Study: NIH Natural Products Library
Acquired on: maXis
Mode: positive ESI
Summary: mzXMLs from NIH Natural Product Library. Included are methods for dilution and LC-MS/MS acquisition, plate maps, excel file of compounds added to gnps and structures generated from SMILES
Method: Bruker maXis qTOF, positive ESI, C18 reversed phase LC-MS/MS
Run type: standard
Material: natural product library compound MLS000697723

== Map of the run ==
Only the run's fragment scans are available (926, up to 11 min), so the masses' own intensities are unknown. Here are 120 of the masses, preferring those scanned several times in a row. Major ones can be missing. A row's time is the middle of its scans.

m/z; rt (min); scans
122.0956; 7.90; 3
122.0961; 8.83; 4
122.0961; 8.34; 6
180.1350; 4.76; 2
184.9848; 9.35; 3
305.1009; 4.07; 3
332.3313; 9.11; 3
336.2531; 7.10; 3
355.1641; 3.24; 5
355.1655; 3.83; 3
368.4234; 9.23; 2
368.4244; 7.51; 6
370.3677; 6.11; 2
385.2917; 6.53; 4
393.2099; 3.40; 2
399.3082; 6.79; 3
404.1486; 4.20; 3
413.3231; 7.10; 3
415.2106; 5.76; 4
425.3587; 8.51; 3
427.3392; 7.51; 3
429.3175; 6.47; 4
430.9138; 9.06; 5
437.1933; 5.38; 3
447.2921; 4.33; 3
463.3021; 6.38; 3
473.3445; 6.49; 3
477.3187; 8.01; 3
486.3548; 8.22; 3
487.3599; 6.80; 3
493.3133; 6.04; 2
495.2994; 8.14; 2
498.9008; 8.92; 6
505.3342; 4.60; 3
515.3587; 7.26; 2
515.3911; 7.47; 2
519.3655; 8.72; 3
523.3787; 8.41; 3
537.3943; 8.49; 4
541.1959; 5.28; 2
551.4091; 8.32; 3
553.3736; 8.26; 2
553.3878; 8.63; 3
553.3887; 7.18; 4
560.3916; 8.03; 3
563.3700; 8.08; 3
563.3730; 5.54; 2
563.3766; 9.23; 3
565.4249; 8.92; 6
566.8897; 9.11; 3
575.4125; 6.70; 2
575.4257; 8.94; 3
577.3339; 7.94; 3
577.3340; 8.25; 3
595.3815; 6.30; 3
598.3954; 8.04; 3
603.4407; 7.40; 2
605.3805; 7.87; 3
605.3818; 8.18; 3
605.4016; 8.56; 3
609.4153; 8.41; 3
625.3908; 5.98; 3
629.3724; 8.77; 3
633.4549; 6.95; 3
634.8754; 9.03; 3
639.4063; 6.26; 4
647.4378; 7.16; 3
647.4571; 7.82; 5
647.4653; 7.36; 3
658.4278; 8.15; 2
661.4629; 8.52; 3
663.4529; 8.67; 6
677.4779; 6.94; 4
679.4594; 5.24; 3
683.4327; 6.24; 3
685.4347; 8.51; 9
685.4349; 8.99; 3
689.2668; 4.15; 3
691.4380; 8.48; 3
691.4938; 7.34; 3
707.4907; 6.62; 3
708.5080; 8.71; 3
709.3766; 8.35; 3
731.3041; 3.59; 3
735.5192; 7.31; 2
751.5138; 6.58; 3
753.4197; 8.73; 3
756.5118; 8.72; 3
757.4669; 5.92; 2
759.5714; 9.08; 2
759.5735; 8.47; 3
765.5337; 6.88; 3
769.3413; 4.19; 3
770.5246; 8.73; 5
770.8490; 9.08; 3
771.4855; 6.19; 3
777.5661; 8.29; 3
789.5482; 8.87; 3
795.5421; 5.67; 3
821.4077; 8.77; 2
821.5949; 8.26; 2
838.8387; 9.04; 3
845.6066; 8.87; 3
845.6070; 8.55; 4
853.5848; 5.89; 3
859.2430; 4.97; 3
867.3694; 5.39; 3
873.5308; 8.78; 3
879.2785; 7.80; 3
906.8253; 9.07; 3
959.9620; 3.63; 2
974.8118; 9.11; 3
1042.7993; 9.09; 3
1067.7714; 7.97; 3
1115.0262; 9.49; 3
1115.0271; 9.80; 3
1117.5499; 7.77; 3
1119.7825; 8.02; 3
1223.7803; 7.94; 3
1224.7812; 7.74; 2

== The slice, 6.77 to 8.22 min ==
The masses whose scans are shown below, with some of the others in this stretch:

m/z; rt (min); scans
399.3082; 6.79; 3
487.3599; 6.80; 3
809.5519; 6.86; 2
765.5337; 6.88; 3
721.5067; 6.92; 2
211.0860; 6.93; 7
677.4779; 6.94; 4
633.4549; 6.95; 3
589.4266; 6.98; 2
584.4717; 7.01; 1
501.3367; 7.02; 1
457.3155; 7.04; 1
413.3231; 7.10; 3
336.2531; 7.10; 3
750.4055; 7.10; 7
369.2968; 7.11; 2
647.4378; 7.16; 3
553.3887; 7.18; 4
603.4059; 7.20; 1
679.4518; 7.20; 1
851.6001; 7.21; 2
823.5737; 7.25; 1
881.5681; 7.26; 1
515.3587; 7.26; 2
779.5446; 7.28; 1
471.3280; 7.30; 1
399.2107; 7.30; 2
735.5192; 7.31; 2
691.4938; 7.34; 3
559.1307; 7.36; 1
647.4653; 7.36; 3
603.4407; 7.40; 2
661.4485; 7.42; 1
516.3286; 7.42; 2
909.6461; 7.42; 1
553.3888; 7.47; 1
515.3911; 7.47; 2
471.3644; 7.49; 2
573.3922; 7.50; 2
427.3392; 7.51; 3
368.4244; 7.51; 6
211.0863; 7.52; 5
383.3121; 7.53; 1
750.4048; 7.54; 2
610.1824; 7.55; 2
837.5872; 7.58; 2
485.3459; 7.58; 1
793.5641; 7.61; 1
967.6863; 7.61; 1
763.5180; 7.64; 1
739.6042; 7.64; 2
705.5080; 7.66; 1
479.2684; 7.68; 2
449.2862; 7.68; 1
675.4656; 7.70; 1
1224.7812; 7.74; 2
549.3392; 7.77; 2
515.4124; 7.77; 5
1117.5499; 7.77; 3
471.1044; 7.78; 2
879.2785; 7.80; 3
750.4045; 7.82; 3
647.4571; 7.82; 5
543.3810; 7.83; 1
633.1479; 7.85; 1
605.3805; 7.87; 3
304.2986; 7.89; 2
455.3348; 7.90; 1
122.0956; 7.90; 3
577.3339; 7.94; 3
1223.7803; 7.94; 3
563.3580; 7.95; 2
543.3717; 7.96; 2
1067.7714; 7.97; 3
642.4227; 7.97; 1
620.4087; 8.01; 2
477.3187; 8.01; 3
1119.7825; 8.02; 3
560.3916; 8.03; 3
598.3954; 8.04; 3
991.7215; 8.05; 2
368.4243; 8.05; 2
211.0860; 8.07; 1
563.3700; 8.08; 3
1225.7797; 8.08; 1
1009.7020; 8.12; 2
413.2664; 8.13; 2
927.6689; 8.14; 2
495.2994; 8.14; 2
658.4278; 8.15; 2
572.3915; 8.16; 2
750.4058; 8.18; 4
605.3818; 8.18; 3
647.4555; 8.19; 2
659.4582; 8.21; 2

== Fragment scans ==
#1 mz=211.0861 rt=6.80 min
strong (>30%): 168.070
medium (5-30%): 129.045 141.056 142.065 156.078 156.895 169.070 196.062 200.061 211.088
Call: C13H11N2O+; most likely C13H10N2O as [M+H]+. No structure assigned. Confidence 0.98.
Peaks: m/z 211.088 precursor; m/z 142.065 C10H8N+ loss of C3H3NO; m/z 129.045 C8H5N2+ loss of C5H6O
Chance of each structure for C13H10N2O [M+H]+: 2-Methoxyphenazine, COc1ccc2nc3ccccc3nc2c1, p=0.12; Pyocyanin, C[n+]1c2ccccc2nc2c([O-])cccc21, p=0.08; none of these, p=0.80

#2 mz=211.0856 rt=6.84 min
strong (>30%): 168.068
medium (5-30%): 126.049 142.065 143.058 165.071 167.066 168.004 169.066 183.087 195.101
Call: C13H11N2O+; most likely C13H10N2O as [M+H]+. No structure assigned.

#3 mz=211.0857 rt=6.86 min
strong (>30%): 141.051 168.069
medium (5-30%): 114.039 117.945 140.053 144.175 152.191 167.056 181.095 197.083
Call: C13H11N2O+; most likely C13H10N2O as [M+H]+. No structure assigned. Some main peaks are unassigned, so the spectrum may be mixed.

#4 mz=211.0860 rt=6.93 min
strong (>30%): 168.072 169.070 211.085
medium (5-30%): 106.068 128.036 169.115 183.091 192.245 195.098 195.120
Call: C13H11N2O+; most likely C13H10N2O as [M+H]+. No structure assigned. Some main peaks are unassigned, so the spectrum may be mixed.

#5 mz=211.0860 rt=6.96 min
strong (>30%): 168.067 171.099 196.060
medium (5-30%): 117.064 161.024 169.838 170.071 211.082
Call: C13H11N2O+; most likely C13H10N2O as [M+H]+. No structure assigned.

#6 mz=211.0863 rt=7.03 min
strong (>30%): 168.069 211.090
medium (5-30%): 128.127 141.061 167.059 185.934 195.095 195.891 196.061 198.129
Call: C13H11N2O+; most likely C13H10N2O as [M+H]+. No structure assigned.

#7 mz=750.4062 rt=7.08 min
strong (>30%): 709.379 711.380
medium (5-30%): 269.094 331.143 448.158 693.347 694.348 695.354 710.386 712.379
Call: Mass differences fit C4H8 to 694.348. Formula candidates: C39H60NO13+ 0.18.

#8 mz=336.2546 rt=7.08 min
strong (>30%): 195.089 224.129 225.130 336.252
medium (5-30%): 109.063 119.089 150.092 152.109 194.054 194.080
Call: C20H34NO3+; most likely C20H33NO3 as [M+H]+. No structure assigned. Confidence 0.76.
Peaks: m/z 336.252 precursor; m/z 224.129 C12H18NO3+ loss of C8H16; m/z 194.080 C10H12NO3+ loss of C10H22; m/z 152.109 C9H14NO+ loss of C11H20O2; m/z 150.092 C9H12NO+ loss of C11H22O2; m/z 109.063 C7H9O+

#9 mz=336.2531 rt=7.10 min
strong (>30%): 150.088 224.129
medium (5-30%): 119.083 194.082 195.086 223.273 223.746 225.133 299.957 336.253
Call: Ion formula C20H34NO3+; adduct and structure open. Confidence 0.98.
Peaks: m/z 336.253 precursor; m/z 224.129 C12H18NO3+ loss of C8H16; m/z 194.082 C10H12NO3+ loss of C10H22

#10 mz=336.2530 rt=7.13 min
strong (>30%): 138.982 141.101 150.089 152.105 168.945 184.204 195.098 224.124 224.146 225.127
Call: Ion formula C20H34NO3+; adduct and structure open. This scan alone may not settle the call. Some main peaks are unassigned, so the spectrum may be mixed.

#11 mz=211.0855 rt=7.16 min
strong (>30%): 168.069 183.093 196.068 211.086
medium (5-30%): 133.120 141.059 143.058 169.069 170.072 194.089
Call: C13H11N2O+; most likely C13H10N2O as [M+H]+. No structure assigned.

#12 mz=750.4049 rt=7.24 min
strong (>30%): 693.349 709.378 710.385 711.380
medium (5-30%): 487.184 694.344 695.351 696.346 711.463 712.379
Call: Mass differences fit C4H8 to 694.344. Formula candidates: C39H60NO13+ 0.10.

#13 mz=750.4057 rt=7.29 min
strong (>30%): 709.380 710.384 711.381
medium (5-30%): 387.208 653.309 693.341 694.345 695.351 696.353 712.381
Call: Mass differences fit C4H8 to 694.345. Formula candidates: C39H60NO13+ 0.16.

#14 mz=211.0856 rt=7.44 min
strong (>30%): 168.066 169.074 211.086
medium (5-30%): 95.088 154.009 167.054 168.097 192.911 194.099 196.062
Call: C13H11N2O+; most likely C13H10N2O as [M+H]+. No structure assigned. Some main peaks are unassigned, so the spectrum may be mixed.

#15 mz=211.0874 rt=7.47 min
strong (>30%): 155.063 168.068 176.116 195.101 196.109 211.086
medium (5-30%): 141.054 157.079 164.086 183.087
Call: C13H11N2O+; most likely C13H10N2O as [M+H]+. No structure assigned. Some main peaks are unassigned, so the spectrum may be mixed.

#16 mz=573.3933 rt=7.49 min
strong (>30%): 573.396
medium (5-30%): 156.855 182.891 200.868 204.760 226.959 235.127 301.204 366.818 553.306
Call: No annotation.

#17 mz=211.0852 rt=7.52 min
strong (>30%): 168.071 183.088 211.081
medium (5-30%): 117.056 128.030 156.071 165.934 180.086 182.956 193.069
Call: Tentative composition C13H11N2O+. Some main peaks are unassigned, so the spectrum may be mixed.

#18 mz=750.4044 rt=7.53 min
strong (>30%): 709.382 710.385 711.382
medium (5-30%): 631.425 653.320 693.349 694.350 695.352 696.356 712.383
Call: Mass differences fit C4H8 to 694.350. Formula candidates: C39H60NO13+ 0.20.

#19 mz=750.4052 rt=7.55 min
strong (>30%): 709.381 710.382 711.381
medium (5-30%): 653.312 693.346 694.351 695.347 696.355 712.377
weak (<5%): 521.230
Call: Mass differences fit C4H8 to 694.351. Formula candidates: C39H60NO13+ 0.19.

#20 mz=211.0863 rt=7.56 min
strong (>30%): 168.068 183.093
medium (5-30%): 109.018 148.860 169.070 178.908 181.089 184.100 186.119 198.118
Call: C13H11N2O+; most likely C13H10N2O as [M+H]+. No structure assigned. Some main peaks are unassigned, so the spectrum may be mixed.

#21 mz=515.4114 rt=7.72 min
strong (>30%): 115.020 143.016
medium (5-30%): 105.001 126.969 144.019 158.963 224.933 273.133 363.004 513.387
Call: Tentative composition C30H59O4S+. Some main peaks are unassigned, so the spectrum may be mixed.

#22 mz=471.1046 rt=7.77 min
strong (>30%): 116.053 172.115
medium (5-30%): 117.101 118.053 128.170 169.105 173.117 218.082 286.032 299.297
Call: Fragments with one fitting formula: 117.101 C5H13N2O+. Formula candidates: C19H23N2O10S+ 0.10.

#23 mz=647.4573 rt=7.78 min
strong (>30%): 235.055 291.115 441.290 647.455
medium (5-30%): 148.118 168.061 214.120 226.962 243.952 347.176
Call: Ion formula C42H64O3P+; adduct and structure open. This scan alone may not settle the call.

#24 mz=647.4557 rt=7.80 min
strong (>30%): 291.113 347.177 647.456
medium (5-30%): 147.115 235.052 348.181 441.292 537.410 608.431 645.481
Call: Ion formula C42H64O3P+; adduct and structure open. This scan alone may not settle the call.

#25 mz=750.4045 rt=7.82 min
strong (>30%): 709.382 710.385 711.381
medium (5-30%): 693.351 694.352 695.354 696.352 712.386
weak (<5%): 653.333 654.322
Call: Formula candidates: C39H60NO13+ 0.13.

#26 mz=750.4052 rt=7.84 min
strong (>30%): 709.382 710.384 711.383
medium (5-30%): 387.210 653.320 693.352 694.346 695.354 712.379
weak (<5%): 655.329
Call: Formula candidates: C39H60NO13+ 0.23.

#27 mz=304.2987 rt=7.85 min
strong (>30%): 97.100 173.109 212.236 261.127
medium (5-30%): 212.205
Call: Ion formula C21H38N+; adduct and structure open. Confidence 0.95.
Peaks: m/z 212.236 C14H30N+ loss of C7H8; m/z 97.100 C7H13+

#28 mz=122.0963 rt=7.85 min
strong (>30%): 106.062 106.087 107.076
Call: Ion formula C8H12N+; adduct and structure open. This scan alone may not settle the call. Some main peaks are unassigned, so the spectrum may be mixed.

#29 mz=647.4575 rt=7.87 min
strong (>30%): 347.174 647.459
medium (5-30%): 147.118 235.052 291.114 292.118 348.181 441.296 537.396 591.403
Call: Tentatively Irgafos 168, CC(C)(C)c1ccc(OP(Oc2ccc(C(C)(C)C)cc2C(C)(C)C)Oc2ccc(C(C)(C)C)cc2C(C)(C)C)c(C(C)(C)C)c1 (C42H63O3P, [M+H]+). Confidence 0.65. Class: Benzene and substituted derivatives.
Peaks: m/z 647.459 precursor; m/z 591.403 C38H56O3P+ loss of C4H8; m/z 347.174 C20H28O3P+; m/z 291.114 C16H20O3P+; m/z 147.118 C11H15+
Chance of each structure for C42H63O3P [M+H]+: Irgafos 168, CC(C)(C)c1ccc(OP(Oc2ccc(C(C)(C)C)cc2C(C)(C)C)Oc2ccc(C(C)(C)C)cc2C(C)(C)C)c(C(C)(C)C)c1, p=0.65; tris[2-tert-butyl-4-(2-methylpropyl)phenyl] phosphite, CC(C)Cc1ccc(OP(Oc2ccc(CC(C)C)cc2C(C)(C)C)Oc2ccc(CC(C)C)cc2C(C)(C)C)c(C(C)(C)C)c1, p=0.03; none of these, p=0.32

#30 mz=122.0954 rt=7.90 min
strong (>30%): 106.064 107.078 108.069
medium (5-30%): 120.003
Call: Ion formula C8H12N+; adduct and structure open. This scan alone may not settle the call.

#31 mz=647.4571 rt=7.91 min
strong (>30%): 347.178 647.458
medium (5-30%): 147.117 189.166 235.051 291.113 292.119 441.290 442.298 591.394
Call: Tentatively Irgafos 168, CC(C)(C)c1ccc(OP(Oc2ccc(C(C)(C)C)cc2C(C)(C)C)Oc2ccc(C(C)(C)C)cc2C(C)(C)C)c(C(C)(C)C)c1 (C42H63O3P, [M+H]+). Confidence 0.65.
Peaks: m/z 647.458 precursor; m/z 591.394 C38H56O3P+ loss of C4H8; m/z 291.113 C16H20O3P+; m/z 235.051 C12H12O3P+; m/z 189.166 C14H21+; m/z 147.117 C11H15+
Chance of each structure for C42H63O3P [M+H]+: Irgafos 168, CC(C)(C)c1ccc(OP(Oc2ccc(C(C)(C)C)cc2C(C)(C)C)Oc2ccc(C(C)(C)C)cc2C(C)(C)C)c(C(C)(C)C)c1, p=0.65; tris[2-tert-butyl-4-(2-methylpropyl)phenyl] phosphite, CC(C)Cc1ccc(OP(Oc2ccc(CC(C)C)cc2C(C)(C)C)Oc2ccc(CC(C)C)cc2C(C)(C)C)c(C(C)(C)C)c1, p=0.03; none of these, p=0.32

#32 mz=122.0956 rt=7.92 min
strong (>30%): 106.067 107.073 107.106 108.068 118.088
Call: C8H12N+; most likely C8H11N as [M+H]+. No structure assigned. Confidence 0.96.
Peaks: m/z 106.067 C7H8N+ loss of CH4
Chance of each structure for C8H11N [M+H]+: N,N-Dimethylaniline, CN(C)c1ccccc1, p=0.49; 3,4-Dimethylaniline, Cc1ccc(N)cc1C, p=0.07; 3,5-Xylidine, Cc1cc(C)cc(N)c1, p=0.06; 2,4,6-Trimethylpyridine, Cc1cc(C)nc(C)c1, p=0.05; none of these, p=0.33

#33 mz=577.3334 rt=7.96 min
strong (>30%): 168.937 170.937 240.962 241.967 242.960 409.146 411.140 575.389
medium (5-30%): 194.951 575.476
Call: Unknown.

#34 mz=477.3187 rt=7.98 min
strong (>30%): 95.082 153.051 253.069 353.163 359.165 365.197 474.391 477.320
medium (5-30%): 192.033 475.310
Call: C26H46NaO6+; most likely C26H46O6 as [M+Na]+. No structure assigned. This scan alone may not settle the call. Confidence 0.83.
Peaks: m/z 477.320 precursor; m/z 365.197 C18H30NaO6+ loss of C8H16; m/z 153.051 C6H10NaO3+

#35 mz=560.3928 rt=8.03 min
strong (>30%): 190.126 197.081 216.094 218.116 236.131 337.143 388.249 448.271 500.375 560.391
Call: C31H55NNaO6+; most likely C31H55NO6 as [M+Na]+. No structure assigned. This scan alone may not settle the call. Confidence 0.76.
Peaks: m/z 448.271 C23H39NNaO6+ loss of C8H16; m/z 388.249 C21H35NNaO4+ loss of C10H20O2; m/z 236.131 C13H18NO3+

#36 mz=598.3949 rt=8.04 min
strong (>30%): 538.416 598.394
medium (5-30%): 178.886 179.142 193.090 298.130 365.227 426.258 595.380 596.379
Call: Formula candidates: C32H56NO9+ 0.16.

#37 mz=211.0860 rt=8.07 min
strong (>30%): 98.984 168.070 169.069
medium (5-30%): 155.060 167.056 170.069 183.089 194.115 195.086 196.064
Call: C13H11N2O+; most likely C13H10N2O as [M+H]+. No structure assigned.

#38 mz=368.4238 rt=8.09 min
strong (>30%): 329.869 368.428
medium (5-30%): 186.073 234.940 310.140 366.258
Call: Tentative composition C25H54N+. Some main peaks are unassigned, so the spectrum may be mixed.

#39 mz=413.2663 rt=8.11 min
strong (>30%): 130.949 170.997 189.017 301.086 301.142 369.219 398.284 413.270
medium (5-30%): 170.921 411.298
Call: [M+Na]+ of C24H38O4; a weak lead is Dioctyl Phthalate, CCCCCCCCOC(=O)c1ccccc1C(=O)OCCCCCCCC or something close to it.

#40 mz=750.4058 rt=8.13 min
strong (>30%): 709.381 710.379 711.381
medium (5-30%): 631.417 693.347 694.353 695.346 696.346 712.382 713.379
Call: Mass differences fit C4H8 to 694.353. Formula candidates: C39H60NO13+ 0.23.

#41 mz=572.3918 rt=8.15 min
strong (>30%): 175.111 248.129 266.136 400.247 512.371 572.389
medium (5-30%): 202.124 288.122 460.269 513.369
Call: Mass differences fit C2H4O2 to 512.371. Formula candidates: C27H59NO9P+ 0.11.

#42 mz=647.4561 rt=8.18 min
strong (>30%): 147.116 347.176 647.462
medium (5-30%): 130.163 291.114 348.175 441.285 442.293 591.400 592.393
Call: Tentative composition C42H64O3P+. This scan alone may not settle the call.

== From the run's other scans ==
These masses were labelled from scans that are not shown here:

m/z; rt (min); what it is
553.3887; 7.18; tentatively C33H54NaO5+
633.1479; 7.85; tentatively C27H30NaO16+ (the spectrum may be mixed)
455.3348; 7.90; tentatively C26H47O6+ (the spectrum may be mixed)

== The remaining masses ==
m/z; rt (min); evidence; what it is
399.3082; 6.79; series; probably an ethoxylated polymer, in a series 44.026 Da apart in neutral mass
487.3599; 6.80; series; probably an ethoxylated polymer, in a series 44.026 Da apart in neutral mass
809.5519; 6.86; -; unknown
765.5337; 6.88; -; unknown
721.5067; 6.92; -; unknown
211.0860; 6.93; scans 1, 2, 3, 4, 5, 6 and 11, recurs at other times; probably C13H10N2O [M+H]+ (perhaps background, or a peak's tail)
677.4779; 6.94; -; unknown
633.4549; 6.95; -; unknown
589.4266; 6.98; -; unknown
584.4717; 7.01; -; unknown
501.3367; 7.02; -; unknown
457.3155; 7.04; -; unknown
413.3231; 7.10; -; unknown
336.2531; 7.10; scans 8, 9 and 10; probably C20H33NO3 [M+H]+
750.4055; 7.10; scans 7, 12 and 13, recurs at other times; unknown (perhaps background, or a peak's tail)
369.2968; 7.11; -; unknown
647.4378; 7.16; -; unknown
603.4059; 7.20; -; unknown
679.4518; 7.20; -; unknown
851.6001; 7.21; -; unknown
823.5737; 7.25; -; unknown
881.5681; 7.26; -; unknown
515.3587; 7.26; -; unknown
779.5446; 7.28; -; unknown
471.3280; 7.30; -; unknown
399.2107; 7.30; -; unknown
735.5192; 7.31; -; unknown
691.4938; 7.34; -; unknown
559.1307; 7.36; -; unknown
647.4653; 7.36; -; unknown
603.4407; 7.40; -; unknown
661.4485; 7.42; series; probably an ethoxylated polymer, in a series 44.026 Da apart in neutral mass
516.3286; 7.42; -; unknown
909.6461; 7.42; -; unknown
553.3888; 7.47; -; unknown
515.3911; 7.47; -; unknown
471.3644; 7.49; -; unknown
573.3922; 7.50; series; probably an ethoxylated polymer, in a series 44.026 Da apart in neutral mass
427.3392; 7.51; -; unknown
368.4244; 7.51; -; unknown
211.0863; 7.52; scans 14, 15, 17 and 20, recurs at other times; probably C13H10N2O [M+H]+ (the spectrum may be mixed) (perhaps background, or a peak's tail)
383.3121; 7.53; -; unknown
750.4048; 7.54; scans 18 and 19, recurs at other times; unknown (perhaps background, or a peak's tail)
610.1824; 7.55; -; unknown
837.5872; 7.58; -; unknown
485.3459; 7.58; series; probably an ethoxylated polymer, in a series 44.026 Da apart in neutral mass
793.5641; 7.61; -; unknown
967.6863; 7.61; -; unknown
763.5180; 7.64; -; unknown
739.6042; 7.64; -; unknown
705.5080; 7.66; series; probably an ethoxylated polymer, in a series 44.026 Da apart in neutral mass
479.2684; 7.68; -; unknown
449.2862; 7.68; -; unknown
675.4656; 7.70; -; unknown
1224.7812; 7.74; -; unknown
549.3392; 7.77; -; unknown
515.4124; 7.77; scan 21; tentatively C30H59O4S+ (the spectrum may be mixed)
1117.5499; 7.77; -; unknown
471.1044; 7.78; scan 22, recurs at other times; unknown (perhaps background, or a peak's tail)
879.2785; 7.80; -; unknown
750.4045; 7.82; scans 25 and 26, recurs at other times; unknown (perhaps background, or a peak's tail)
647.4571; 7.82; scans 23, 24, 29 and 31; tentatively Irgafos 168, C42H63O3P [M+H]+, usually a lab contaminant
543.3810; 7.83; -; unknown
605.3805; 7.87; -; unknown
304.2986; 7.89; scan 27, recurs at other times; C21H38N+ (perhaps background, or a peak's tail)
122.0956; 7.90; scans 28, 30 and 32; probably C8H11N [M+H]+
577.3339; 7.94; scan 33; unknown
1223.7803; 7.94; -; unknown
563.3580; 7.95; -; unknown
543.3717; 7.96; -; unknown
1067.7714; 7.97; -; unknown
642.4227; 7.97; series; probably an ethoxylated polymer, in a series 44.026 Da apart in neutral mass
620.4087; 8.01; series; probably an ethoxylated polymer, in a series 44.026 Da apart in neutral mass
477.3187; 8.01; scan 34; probably C26H46O6 [M+Na]+
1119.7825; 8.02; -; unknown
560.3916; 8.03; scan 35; probably C31H55NO6 [M+Na]+
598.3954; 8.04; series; probably an ethoxylated polymer, in a series 44.026 Da apart in neutral mass
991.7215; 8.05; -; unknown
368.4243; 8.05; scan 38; tentatively C25H54N+ (the spectrum may be mixed)
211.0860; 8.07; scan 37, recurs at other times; probably C13H10N2O [M+H]+ (perhaps background, or a peak's tail)
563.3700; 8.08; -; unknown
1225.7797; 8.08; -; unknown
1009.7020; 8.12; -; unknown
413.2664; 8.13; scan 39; tentatively Dioctyl Phthalate or an isomer, C24H38O4 [M+Na]+, usually a lab contaminant
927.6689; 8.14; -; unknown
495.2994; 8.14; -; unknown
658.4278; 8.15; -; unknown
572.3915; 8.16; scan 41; unknown
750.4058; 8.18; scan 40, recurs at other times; unknown (perhaps background, or a peak's tail)
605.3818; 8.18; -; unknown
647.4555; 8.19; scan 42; tentatively C42H64O3P+
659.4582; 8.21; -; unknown